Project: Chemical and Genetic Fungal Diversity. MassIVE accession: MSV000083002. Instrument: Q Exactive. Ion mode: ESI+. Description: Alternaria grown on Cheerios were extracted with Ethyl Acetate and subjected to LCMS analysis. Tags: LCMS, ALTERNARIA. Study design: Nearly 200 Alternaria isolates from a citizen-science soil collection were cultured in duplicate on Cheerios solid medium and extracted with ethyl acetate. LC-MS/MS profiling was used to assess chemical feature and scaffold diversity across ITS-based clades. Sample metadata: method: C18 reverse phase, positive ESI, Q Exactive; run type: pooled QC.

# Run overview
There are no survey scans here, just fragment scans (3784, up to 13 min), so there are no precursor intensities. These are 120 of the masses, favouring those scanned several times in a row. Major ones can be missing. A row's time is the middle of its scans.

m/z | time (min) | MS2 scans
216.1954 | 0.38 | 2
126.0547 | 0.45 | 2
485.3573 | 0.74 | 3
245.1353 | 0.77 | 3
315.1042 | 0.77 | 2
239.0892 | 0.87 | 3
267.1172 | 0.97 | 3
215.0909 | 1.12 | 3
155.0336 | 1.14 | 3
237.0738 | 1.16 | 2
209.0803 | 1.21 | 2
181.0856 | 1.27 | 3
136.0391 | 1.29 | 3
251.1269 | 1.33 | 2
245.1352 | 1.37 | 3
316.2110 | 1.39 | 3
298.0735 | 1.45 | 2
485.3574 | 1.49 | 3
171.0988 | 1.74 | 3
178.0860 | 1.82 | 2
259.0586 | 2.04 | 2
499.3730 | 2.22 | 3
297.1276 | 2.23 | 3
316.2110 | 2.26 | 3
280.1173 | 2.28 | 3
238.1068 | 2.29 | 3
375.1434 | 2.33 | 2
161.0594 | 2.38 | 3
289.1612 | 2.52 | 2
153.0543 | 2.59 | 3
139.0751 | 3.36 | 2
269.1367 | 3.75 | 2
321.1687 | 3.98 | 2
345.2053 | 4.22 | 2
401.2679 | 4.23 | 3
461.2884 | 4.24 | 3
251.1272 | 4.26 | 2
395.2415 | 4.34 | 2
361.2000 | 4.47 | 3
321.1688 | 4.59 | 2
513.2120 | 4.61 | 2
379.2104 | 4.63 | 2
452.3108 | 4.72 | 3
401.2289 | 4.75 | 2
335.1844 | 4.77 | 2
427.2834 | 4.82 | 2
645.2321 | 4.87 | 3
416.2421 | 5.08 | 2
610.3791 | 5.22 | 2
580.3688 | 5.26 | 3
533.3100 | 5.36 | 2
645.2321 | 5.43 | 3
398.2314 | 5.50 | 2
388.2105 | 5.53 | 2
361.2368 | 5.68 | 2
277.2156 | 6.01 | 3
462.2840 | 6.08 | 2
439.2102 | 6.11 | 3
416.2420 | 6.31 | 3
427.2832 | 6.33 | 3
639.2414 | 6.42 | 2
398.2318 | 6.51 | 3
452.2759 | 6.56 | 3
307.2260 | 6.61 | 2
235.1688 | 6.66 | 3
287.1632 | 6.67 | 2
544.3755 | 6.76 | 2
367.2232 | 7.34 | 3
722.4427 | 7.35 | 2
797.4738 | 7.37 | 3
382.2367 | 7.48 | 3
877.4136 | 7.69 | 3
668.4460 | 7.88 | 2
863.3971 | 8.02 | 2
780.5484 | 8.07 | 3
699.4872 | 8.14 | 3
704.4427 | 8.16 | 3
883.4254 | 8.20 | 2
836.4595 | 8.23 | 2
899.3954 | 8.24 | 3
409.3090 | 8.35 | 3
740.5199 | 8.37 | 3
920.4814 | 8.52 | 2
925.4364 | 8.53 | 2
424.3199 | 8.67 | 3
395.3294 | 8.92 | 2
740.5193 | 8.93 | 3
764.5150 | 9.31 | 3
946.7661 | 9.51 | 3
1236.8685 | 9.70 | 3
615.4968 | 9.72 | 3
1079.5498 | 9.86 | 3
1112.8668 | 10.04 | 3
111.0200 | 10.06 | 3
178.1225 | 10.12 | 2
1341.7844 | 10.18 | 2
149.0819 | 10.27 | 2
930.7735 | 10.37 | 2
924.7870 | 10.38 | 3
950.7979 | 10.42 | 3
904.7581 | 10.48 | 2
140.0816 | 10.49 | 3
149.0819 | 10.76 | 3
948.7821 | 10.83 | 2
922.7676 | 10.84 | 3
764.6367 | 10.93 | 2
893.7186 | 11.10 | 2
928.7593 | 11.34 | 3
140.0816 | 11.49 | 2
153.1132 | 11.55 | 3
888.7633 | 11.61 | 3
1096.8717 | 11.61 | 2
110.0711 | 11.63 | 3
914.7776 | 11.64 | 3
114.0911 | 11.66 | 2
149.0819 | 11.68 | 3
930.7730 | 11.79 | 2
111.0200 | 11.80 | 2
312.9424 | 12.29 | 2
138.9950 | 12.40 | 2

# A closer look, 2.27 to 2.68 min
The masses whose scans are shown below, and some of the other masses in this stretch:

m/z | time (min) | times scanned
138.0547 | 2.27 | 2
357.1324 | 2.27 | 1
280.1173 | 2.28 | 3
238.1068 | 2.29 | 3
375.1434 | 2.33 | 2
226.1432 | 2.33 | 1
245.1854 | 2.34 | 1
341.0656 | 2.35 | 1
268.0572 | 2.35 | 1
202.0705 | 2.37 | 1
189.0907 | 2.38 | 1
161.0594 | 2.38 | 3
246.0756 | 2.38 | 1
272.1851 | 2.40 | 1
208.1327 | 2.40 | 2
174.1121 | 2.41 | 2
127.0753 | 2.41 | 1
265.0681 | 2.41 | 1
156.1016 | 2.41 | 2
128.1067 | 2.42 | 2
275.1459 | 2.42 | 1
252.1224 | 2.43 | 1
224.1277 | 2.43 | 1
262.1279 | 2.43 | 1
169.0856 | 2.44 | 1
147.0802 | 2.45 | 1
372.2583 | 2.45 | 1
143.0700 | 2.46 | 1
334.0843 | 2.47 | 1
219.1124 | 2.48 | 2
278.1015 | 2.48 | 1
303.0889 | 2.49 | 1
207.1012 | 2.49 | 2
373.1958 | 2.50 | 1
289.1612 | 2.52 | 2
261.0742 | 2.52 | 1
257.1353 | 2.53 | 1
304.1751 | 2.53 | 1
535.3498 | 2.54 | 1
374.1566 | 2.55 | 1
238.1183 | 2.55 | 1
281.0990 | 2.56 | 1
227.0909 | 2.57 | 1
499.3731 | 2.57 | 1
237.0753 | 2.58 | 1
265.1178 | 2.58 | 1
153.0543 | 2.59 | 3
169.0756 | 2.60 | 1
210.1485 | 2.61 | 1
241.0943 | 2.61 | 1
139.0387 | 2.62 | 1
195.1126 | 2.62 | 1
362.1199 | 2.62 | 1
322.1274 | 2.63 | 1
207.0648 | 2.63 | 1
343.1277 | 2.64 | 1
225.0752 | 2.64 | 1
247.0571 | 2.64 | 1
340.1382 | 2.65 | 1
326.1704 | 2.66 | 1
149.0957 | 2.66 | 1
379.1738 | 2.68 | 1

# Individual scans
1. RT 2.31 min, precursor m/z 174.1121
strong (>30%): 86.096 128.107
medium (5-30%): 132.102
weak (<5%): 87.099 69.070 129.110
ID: Tentatively N-acetyl-l-leucine, CC(=O)NC(CC(C)C)C(=O)O or a related isomer (C8H15NO3, [M+H]+). (p = 0.64). Likely class: Carboxylic acids and derivatives.
Peak assignments: 132.102 C6H14NO2+; 128.107 C7H14NO+; 86.096 C5H12N+

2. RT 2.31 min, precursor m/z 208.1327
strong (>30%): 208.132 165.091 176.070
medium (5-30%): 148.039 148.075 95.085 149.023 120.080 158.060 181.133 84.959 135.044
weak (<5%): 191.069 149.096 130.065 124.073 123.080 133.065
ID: Ion formula probably C12H18NO2+.

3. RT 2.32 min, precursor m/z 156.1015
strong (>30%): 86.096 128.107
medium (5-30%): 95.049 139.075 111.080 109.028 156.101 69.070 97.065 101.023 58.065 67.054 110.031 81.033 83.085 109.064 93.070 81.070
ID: Composition C8H14NO2+; not identified further. (p = 1.00).
Peak assignments: 156.101 precursor; 139.075 C8H11O2+; 111.080 C7H11O+; 109.064 C7H9O+; 97.065 C6H9O+; 95.049 C6H7O+; 93.070 C7H9+; 83.085 C6H11+; 81.070 C6H9+; 81.033 C5H5O+; 69.070 C5H9+; 67.054 C5H7+

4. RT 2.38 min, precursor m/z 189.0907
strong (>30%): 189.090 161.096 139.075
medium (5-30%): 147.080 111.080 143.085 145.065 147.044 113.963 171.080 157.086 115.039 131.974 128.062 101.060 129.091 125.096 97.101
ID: Precursor ion composition C12H13O2+; no structure assigned.
Peak assignments: 189.090 precursor; 171.080 C12H11O+; 161.096 C11H13O+; 147.080 C10H11O+; 147.044 C9H7O2+; 145.065 C10H9O+; 143.085 C11H11+; 139.075 C8H11O2+; 128.062 C10H8+•; 101.060 C5H9O2+

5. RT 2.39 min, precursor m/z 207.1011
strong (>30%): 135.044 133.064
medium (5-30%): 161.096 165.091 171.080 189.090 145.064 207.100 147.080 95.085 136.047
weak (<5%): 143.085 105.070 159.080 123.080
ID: Composition C12H15O3+; not identified further. (p = 1.00).
Peak assignments: 207.100 precursor; 189.090 C12H13O2+; 171.080 C12H11O+; 165.091 C10H13O2+; 161.096 C11H13O+; 147.080 C10H11O+; 145.064 C10H9O+; 143.085 C11H11+; 135.044 C8H7O2+; 133.064 C9H9O+; 95.085 C7H11+

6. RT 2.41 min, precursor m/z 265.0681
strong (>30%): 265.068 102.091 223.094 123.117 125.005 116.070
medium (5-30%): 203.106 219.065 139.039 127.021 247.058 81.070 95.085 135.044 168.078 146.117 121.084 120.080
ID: Precursor loses H2O to 247.058. By mass alone: 139.039 C7H7O3+, 116.070 C5H10NO2+, 102.091 C5H12NO+, 95.085 C7H11+, 81.070 C6H9+.

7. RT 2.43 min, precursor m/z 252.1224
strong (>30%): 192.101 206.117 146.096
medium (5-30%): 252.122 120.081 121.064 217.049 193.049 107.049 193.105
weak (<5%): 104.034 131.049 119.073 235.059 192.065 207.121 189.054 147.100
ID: Likely formula C13H17NO4 ([M+H]+, ion C13H18NO4+). (p = 1.00). Likely class: Carboxylic acids and derivatives.
Peak assignments: 252.122 precursor; 206.117 C12H16NO2+; 193.049 C10H9O4+; 192.101 C11H14NO2+; 146.096 C10H12N+; 131.049 C9H7O+; 121.064 C8H9O+; 120.081 C8H10N+; 107.049 C7H7O+; 104.034 C3H6NO3+

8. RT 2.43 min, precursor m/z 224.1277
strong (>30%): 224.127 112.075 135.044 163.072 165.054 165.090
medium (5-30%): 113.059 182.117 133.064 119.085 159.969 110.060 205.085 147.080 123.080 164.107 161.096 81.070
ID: Composition C12H18NO3+; not identified further. (p = 0.94).
Peak assignments: 224.127 precursor; 182.117 C10H16NO2+; 165.090 C10H13O2+; 165.054 C9H9O3+; 164.107 C10H14NO+; 161.096 C11H13O+; 147.080 C10H11O+; 135.044 C8H7O2+; 133.064 C9H9O+; 123.080 C8H11O+; 119.085 C9H11+; 113.059 C6H9O2+; 112.075 C6H10NO+; 110.060 C6H8NO+; 81.070 C6H9+

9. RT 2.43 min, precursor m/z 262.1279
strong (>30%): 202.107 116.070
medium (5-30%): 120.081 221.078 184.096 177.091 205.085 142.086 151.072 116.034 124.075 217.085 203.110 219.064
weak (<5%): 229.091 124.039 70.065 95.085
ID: Likely formula C11H19NO6 ([M+H]+, ion C11H20NO6+). (p = 0.92).
Peak assignments: 202.107 C9H16NO4+; 184.096 C9H14NO3+; 142.086 C7H12NO2+; 124.075 C7H10NO+; 124.039 C6H6NO2+; 120.081 C8H10N+; 116.070 C5H10NO2+; 116.034 C4H6NO3+
Structure candidates for C11H19NO6 [M+H]+, most likely first: CC(=O)OCC(C)(C)C(O)C(=O)NCCC(=O)O (in silico) (13%); CC(=O)OC(=O)CCNC(=O)C(O)C(C)(C)CO (6%); not listed (81%)

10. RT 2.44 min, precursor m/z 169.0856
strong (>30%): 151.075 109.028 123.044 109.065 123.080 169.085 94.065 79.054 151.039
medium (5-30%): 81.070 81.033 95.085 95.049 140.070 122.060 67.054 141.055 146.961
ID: Composition C9H13O3+; not identified further. (p = 0.99).
Peak assignments: 169.085 precursor; 151.075 C9H11O2+; 141.055 C7H9O3+; 123.080 C8H11O+; 123.044 C7H7O2+; 109.065 C7H9O+; 109.028 C6H5O2+; 95.085 C7H11+; 95.049 C6H7O+; 81.070 C6H9+; 81.033 C5H5O+; 79.054 C6H7+; 67.054 C5H7+

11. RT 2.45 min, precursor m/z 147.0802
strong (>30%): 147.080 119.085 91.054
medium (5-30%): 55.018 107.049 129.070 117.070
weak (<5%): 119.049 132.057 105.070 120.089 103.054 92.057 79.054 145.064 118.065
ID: Composition C10H11O+; not identified further. (p = 1.00).
Peak assignments: 147.080 precursor; 132.057 C9H8O+•; 129.070 C10H9+; 119.085 C9H11+; 119.049 C8H7O+; 117.070 C9H9+; 107.049 C7H7O+; 105.070 C8H9+; 103.054 C8H7+; 91.054 C7H7+; 55.018 C3H3O+

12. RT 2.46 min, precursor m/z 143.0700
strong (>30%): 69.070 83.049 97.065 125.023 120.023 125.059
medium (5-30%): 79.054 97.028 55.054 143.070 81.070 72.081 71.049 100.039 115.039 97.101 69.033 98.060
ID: Composition C7H11O3+; not identified further. (p = 0.99).
Peak assignments: 143.070 precursor; 125.059 C7H9O2+; 115.039 C5H7O3+; 97.065 C6H9O+; 97.028 C5H5O2+; 83.049 C5H7O+; 81.070 C6H9+; 79.054 C6H7+; 71.049 C4H7O+; 69.070 C5H9+; 69.033 C4H5O+; 55.054 C4H7+

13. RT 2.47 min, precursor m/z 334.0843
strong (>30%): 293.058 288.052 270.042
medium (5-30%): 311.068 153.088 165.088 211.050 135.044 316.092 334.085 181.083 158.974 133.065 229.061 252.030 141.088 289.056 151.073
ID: No confident match or formula.

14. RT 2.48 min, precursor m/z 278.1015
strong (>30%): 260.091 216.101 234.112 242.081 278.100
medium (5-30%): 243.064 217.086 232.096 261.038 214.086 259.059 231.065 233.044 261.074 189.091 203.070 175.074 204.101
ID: Composition C14H16NO5+; not identified further. (p = 0.99).
Peak assignments: 278.100 precursor; 260.091 C14H14NO4+; 243.064 C14H11O4+; 242.081 C14H12NO3+; 234.112 C13H16NO3+; 233.044 C12H9O5+; 232.096 C13H14NO3+; 231.065 C13H11O4+; 217.086 C13H13O3+; 216.101 C13H14NO2+; 214.086 C13H12NO2+; 204.101 C12H14NO2+; 203.070 C12H11O3+; 189.091 C12H13O2+; 175.074 C11H11O2+

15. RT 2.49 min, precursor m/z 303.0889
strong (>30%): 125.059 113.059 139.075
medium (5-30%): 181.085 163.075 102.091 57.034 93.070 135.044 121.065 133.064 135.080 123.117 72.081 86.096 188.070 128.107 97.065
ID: By mass alone: 135.080 C9H11O+, 125.059 C7H9O2+, 123.117 C9H15+, 121.065 C8H9O+, 113.059 C6H9O2+, 102.091 C5H12NO+, 97.065 C6H9O+, 93.070 C7H9+, 86.096 C5H12N+, 72.081 C4H10N+, 57.034 C3H5O+. Ranked ion formulas (unconfirmed): C16H16ClN2O2+, score 0.48.

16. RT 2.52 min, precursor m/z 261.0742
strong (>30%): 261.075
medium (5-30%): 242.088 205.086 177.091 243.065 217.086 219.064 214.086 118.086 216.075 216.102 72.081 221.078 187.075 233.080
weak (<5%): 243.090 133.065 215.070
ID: Precursor loses CO to 233.080, C2H2O to 219.064, CO2 to 217.086, C2H2O3 to 187.075. By mass alone: 118.086 C5H12NO2+, 72.081 C4H10N+.

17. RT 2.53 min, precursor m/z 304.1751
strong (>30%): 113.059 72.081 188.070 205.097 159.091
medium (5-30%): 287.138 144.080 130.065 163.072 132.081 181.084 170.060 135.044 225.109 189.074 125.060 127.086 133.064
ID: Composition C14H26NO6+; not identified further. (p = 0.91).
Peak assignments: 188.070 C11H10NO2+; 135.044 C8H7O2+; 133.064 C9H9O+; 125.060 C7H9O2+; 113.059 C6H9O2+

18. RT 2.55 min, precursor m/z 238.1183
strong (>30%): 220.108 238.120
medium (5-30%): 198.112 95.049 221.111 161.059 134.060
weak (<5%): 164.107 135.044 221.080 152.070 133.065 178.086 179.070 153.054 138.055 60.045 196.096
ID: Ion formula probably C11H16N3O3+. (p = 0.77).
Peak assignments: 238.120 precursor; 220.108 C11H14N3O2+; 198.112 C10H16NO3+; 164.107 C10H14NO+; 161.059 C10H9O2+; 135.044 C8H7O2+; 134.060 C8H8NO+; 95.049 C6H7O+

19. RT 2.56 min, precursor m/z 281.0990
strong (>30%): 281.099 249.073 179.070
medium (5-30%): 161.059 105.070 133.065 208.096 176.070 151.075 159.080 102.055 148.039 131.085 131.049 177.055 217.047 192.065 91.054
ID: Likely formula C12H18O6 ([M+Na]+, ion C12H18NaO6+). (p = 0.96).
Peak assignments: 281.099 precursor; 249.073 C11H14NaO5+; 179.070 C10H11O3+; 177.055 C10H9O3+; 161.059 C10H9O2+; 159.080 C11H11O+; 151.075 C9H11O2+; 133.065 C9H9O+; 131.085 C10H11+; 131.049 C9H7O+; 105.070 C8H9+; 91.054 C7H7+

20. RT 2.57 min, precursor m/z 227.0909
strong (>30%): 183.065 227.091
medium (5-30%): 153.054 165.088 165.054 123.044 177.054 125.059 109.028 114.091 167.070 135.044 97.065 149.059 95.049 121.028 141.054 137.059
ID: Likely formula C11H14O5 ([M+H]+, ion C11H15O5+). (p = 0.92).
Peak assignments: 227.091 precursor; 183.065 C9H11O4+; 177.054 C10H9O3+; 167.070 C9H11O3+; 165.054 C9H9O3+; 153.054 C8H9O3+; 149.059 C9H9O2+; 141.054 C7H9O3+; 137.059 C8H9O2+; 135.044 C8H7O2+; 125.059 C7H9O2+; 123.044 C7H7O2+; 121.028 C7H5O2+; 109.028 C6H5O2+; 97.065 C6H9O+; 95.049 C6H7O+
Structure candidates for C11H14O5 [M+H]+, most likely first: pyrenocine B, COc1cc(=O)oc(C)c1C(=O)CC(C)O (11%); Sarracenin, COC(=O)C1=COC2OC3CC1C2C(C)O3 (7%); Isochlamydosporol, COc1cc(=O)oc2c1C(O)OC(C)C2C (4%); pyrenocine S, COc1cc(=O)oc2c1COC(C)C2(C)O (3%); not listed (75%)

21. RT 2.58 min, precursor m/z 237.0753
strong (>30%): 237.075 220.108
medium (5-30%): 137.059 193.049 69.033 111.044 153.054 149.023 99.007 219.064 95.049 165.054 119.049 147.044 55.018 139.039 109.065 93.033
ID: Likely formula C12H12O5 ([M+H]+, ion C12H13O5+). (p = 0.77).
Peak assignments: 237.075 precursor; 219.064 C12H11O4+; 193.049 C10H9O4+; 165.054 C9H9O3+; 153.054 C8H9O3+; 149.023 C8H5O3+; 147.044 C9H7O2+; 139.039 C7H7O3+; 137.059 C8H9O2+; 119.049 C8H7O+; 111.044 C6H7O2+; 109.065 C7H9O+; 99.007 C4H3O3+; 95.049 C6H7O+; 93.033 C6H5O+; 69.033 C4H5O+; 55.018 C3H3O+
Structure candidates for C12H12O5 [M+H]+, most likely first: Radicinin, CC=Cc1cc2c(c(=O)o1)C(=O)C(O)C(C)O2 (21%); CC1CC(=O)c2c(cc(C3OC3C)oc2=O)O1 (in silico) (3%); not listed (76%)

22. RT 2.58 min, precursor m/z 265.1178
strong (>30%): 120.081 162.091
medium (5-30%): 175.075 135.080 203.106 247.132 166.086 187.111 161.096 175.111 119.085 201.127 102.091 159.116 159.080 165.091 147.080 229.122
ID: Likely formula C13H16N2O4 ([M+H]+, ion C13H17N2O4+). (p = 0.98). Likely class: Carboxylic acids and derivatives.
Peak assignments: 175.111 C12H15O+; 175.075 C11H11O2+; 166.086 C9H12NO2+; 165.091 C10H13O2+; 162.091 C10H12NO+; 161.096 C11H13O+; 159.116 C12H15+; 159.080 C11H11O+; 147.080 C10H11O+; 135.080 C9H11O+; 120.081 C8H10N+; 119.085 C9H11+; 102.091 C5H12NO+
Structure candidates for C13H16N2O4 [M+H]+, most likely first: 2-[[(2S)-2-acetamido-3-phenylpropanoyl]amino]acetic acid, CC(=O)NC(Cc1ccccc1)C(=O)NCC(=O)O (20%); 2-[(2-acetamidoacetyl)amino]-3-phenylpropanoic acid, CC(=O)NCC(=O)NC(Cc1ccccc1)C(=O)O (6%); not listed (74%)

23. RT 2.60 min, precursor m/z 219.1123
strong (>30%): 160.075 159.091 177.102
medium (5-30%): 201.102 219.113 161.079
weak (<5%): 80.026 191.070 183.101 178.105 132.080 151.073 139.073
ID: Likely formula C12H14N2O2 ([M+H]+, ion C12H15N2O2+). (p = 0.85). Likely class: Indoles and derivatives.
Peak assignments: 219.113 precursor; 201.102 C12H13N2O+; 177.102 C10H13N2O+; 160.075 C10H10NO+; 159.091 C10H11N2+

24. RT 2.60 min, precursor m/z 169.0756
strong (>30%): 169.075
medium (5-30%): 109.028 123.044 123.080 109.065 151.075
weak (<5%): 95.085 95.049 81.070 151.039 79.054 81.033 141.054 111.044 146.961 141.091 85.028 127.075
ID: Unknown.

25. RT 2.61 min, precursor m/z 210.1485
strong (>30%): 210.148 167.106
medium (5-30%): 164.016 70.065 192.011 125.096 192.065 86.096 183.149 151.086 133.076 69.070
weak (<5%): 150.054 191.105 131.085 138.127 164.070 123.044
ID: Composition C12H20NO2+; not identified further. This scan alone may not settle the call. (p = 0.97).
Peak assignments: 210.148 precursor; 167.106 C10H15O2+; 138.127 C9H16N+; 131.085 C10H11+; 125.096 C8H13O+; 123.044 C7H7O2+; 86.096 C5H12N+; 70.065 C4H8N+; 69.070 C5H9+

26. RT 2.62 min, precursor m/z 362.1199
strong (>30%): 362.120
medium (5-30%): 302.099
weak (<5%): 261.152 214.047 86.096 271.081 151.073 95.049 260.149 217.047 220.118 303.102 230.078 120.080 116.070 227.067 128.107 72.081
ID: Likely formula C16H21NO7 ([M+Na]+, ion C16H21NNaO7+). This ion alone may not settle the call. (p = 0.91).
Peak assignments: 362.120 precursor; 302.099 C14H17NNaO5+; 271.081 C12H15O7+; 230.078 C11H13NNaO3+; 227.067 C12H12NaO3+; 220.118 C9H18NO5+; 217.047 C10H10NaO4+; 214.047 C10H9NNaO3+; 151.073 C7H12NaO2+; 128.107 C7H14NO+; 120.080 C8H10N+; 116.070 C5H10NO2+; 95.049 C6H7O+; 86.096 C5H12N+; 72.081 C4H10N+

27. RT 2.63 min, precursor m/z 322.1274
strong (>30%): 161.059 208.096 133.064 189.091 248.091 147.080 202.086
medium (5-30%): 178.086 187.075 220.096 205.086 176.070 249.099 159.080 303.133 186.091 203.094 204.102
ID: Composition C16H20NO6+; not identified further. (p = 0.99).
Peak assignments: 249.099 C13H15NO4+•; 248.091 C13H14NO4+; 220.096 C12H14NO3+; 208.096 C11H14NO3+; 205.086 C12H13O3+; 204.102 C12H14NO2+; 203.094 C12H13NO2+•; 202.086 C12H12NO2+; 189.091 C12H13O2+; 187.075 C12H11O2+; 186.091 C12H12NO+; 178.086 C10H12NO2+; 176.070 C10H10NO2+; 161.059 C10H9O2+; 159.080 C11H11O+; 147.080 C10H11O+; 133.064 C9H9O+

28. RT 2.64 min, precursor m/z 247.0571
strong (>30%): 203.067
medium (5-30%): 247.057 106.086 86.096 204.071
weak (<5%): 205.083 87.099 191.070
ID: Ion formula probably C11H12NaO5+. (p = 0.66).
Peak assignments: 247.057 precursor; 203.067 C10H12NaO3+

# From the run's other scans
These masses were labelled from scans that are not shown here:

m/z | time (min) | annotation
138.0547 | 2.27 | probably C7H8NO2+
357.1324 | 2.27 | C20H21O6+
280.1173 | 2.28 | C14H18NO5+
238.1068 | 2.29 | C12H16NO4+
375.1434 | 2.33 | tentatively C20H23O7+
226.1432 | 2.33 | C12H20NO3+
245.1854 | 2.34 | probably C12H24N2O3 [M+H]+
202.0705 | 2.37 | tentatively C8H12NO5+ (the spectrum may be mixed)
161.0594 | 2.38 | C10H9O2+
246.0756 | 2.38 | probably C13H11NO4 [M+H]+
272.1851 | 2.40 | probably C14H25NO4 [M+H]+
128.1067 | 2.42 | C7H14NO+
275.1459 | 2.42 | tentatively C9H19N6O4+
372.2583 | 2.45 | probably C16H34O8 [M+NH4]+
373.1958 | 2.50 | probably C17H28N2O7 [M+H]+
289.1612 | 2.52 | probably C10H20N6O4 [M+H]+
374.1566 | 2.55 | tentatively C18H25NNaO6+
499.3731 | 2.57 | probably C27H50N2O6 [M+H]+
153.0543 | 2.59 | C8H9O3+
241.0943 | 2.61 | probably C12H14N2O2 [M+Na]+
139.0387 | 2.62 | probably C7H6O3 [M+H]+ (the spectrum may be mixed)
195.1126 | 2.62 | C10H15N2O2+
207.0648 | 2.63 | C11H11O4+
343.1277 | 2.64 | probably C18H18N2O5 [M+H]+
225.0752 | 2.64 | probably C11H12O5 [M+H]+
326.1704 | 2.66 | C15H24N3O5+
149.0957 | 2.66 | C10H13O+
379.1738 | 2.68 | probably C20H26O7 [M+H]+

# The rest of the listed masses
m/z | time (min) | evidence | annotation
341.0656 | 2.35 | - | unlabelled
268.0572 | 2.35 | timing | probably [M+Na]+ of the molecule that gives 246.0756 (C13H11NO4)
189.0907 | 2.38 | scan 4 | C12H13O2+
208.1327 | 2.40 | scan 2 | tentatively C12H18NO2+
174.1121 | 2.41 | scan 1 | tentatively N-acetyl-l-leucine or an isomer, C8H15NO3 [M+H]+
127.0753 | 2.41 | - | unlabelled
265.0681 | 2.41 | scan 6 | unlabelled
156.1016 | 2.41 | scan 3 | C8H14NO2+
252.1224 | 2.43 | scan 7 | probably C13H17NO4 [M+H]+
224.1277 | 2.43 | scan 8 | C12H18NO3+
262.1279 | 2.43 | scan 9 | probably C11H19NO6 [M+H]+
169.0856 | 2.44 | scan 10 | C9H13O3+
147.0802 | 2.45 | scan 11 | C10H11O+
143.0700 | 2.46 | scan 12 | C7H11O3+
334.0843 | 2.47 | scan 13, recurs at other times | unlabelled (perhaps background, or a peak's tail)
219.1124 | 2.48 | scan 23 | probably C12H14N2O2 [M+H]+
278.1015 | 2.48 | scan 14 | C14H16NO5+
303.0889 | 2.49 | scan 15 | unlabelled
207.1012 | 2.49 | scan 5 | C12H15O3+
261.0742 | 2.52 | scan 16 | unlabelled
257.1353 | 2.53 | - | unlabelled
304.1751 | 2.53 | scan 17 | C14H26NO6+
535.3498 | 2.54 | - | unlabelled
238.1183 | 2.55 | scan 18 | tentatively C11H16N3O3+
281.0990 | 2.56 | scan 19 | probably C12H18O6 [M+Na]+
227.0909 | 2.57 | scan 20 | probably C11H14O5 [M+H]+
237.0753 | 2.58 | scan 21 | probably C12H12O5 [M+H]+
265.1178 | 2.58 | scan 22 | probably C13H16N2O4 [M+H]+
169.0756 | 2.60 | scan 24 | unlabelled
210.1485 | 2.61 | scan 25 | probably C12H20NO2+
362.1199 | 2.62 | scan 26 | probably C16H21NO7 [M+Na]+
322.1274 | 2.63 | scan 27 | C16H20NO6+
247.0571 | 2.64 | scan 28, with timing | probably [M+Na]+ of the molecule that gives 225.0752 (C11H12O5)
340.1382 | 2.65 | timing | probably [M+H]+ of the molecule that gives 362.1199 (C16H21NO7)

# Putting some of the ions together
- At 2.38 min, 2 masses probably come from one molecule, C13H11NO4: 246.0756 [M+H]+ and 268.0572 [M+Na]+.
- At 2.62 min, 2 masses probably come from one molecule, C16H21NO7: 362.1199 [M+Na]+ and 340.1382 [M+H]+.
- At 2.64 min, 2 masses probably come from one molecule, C11H12O5: 225.0752 [M+H]+ and 247.0571 [M+Na]+.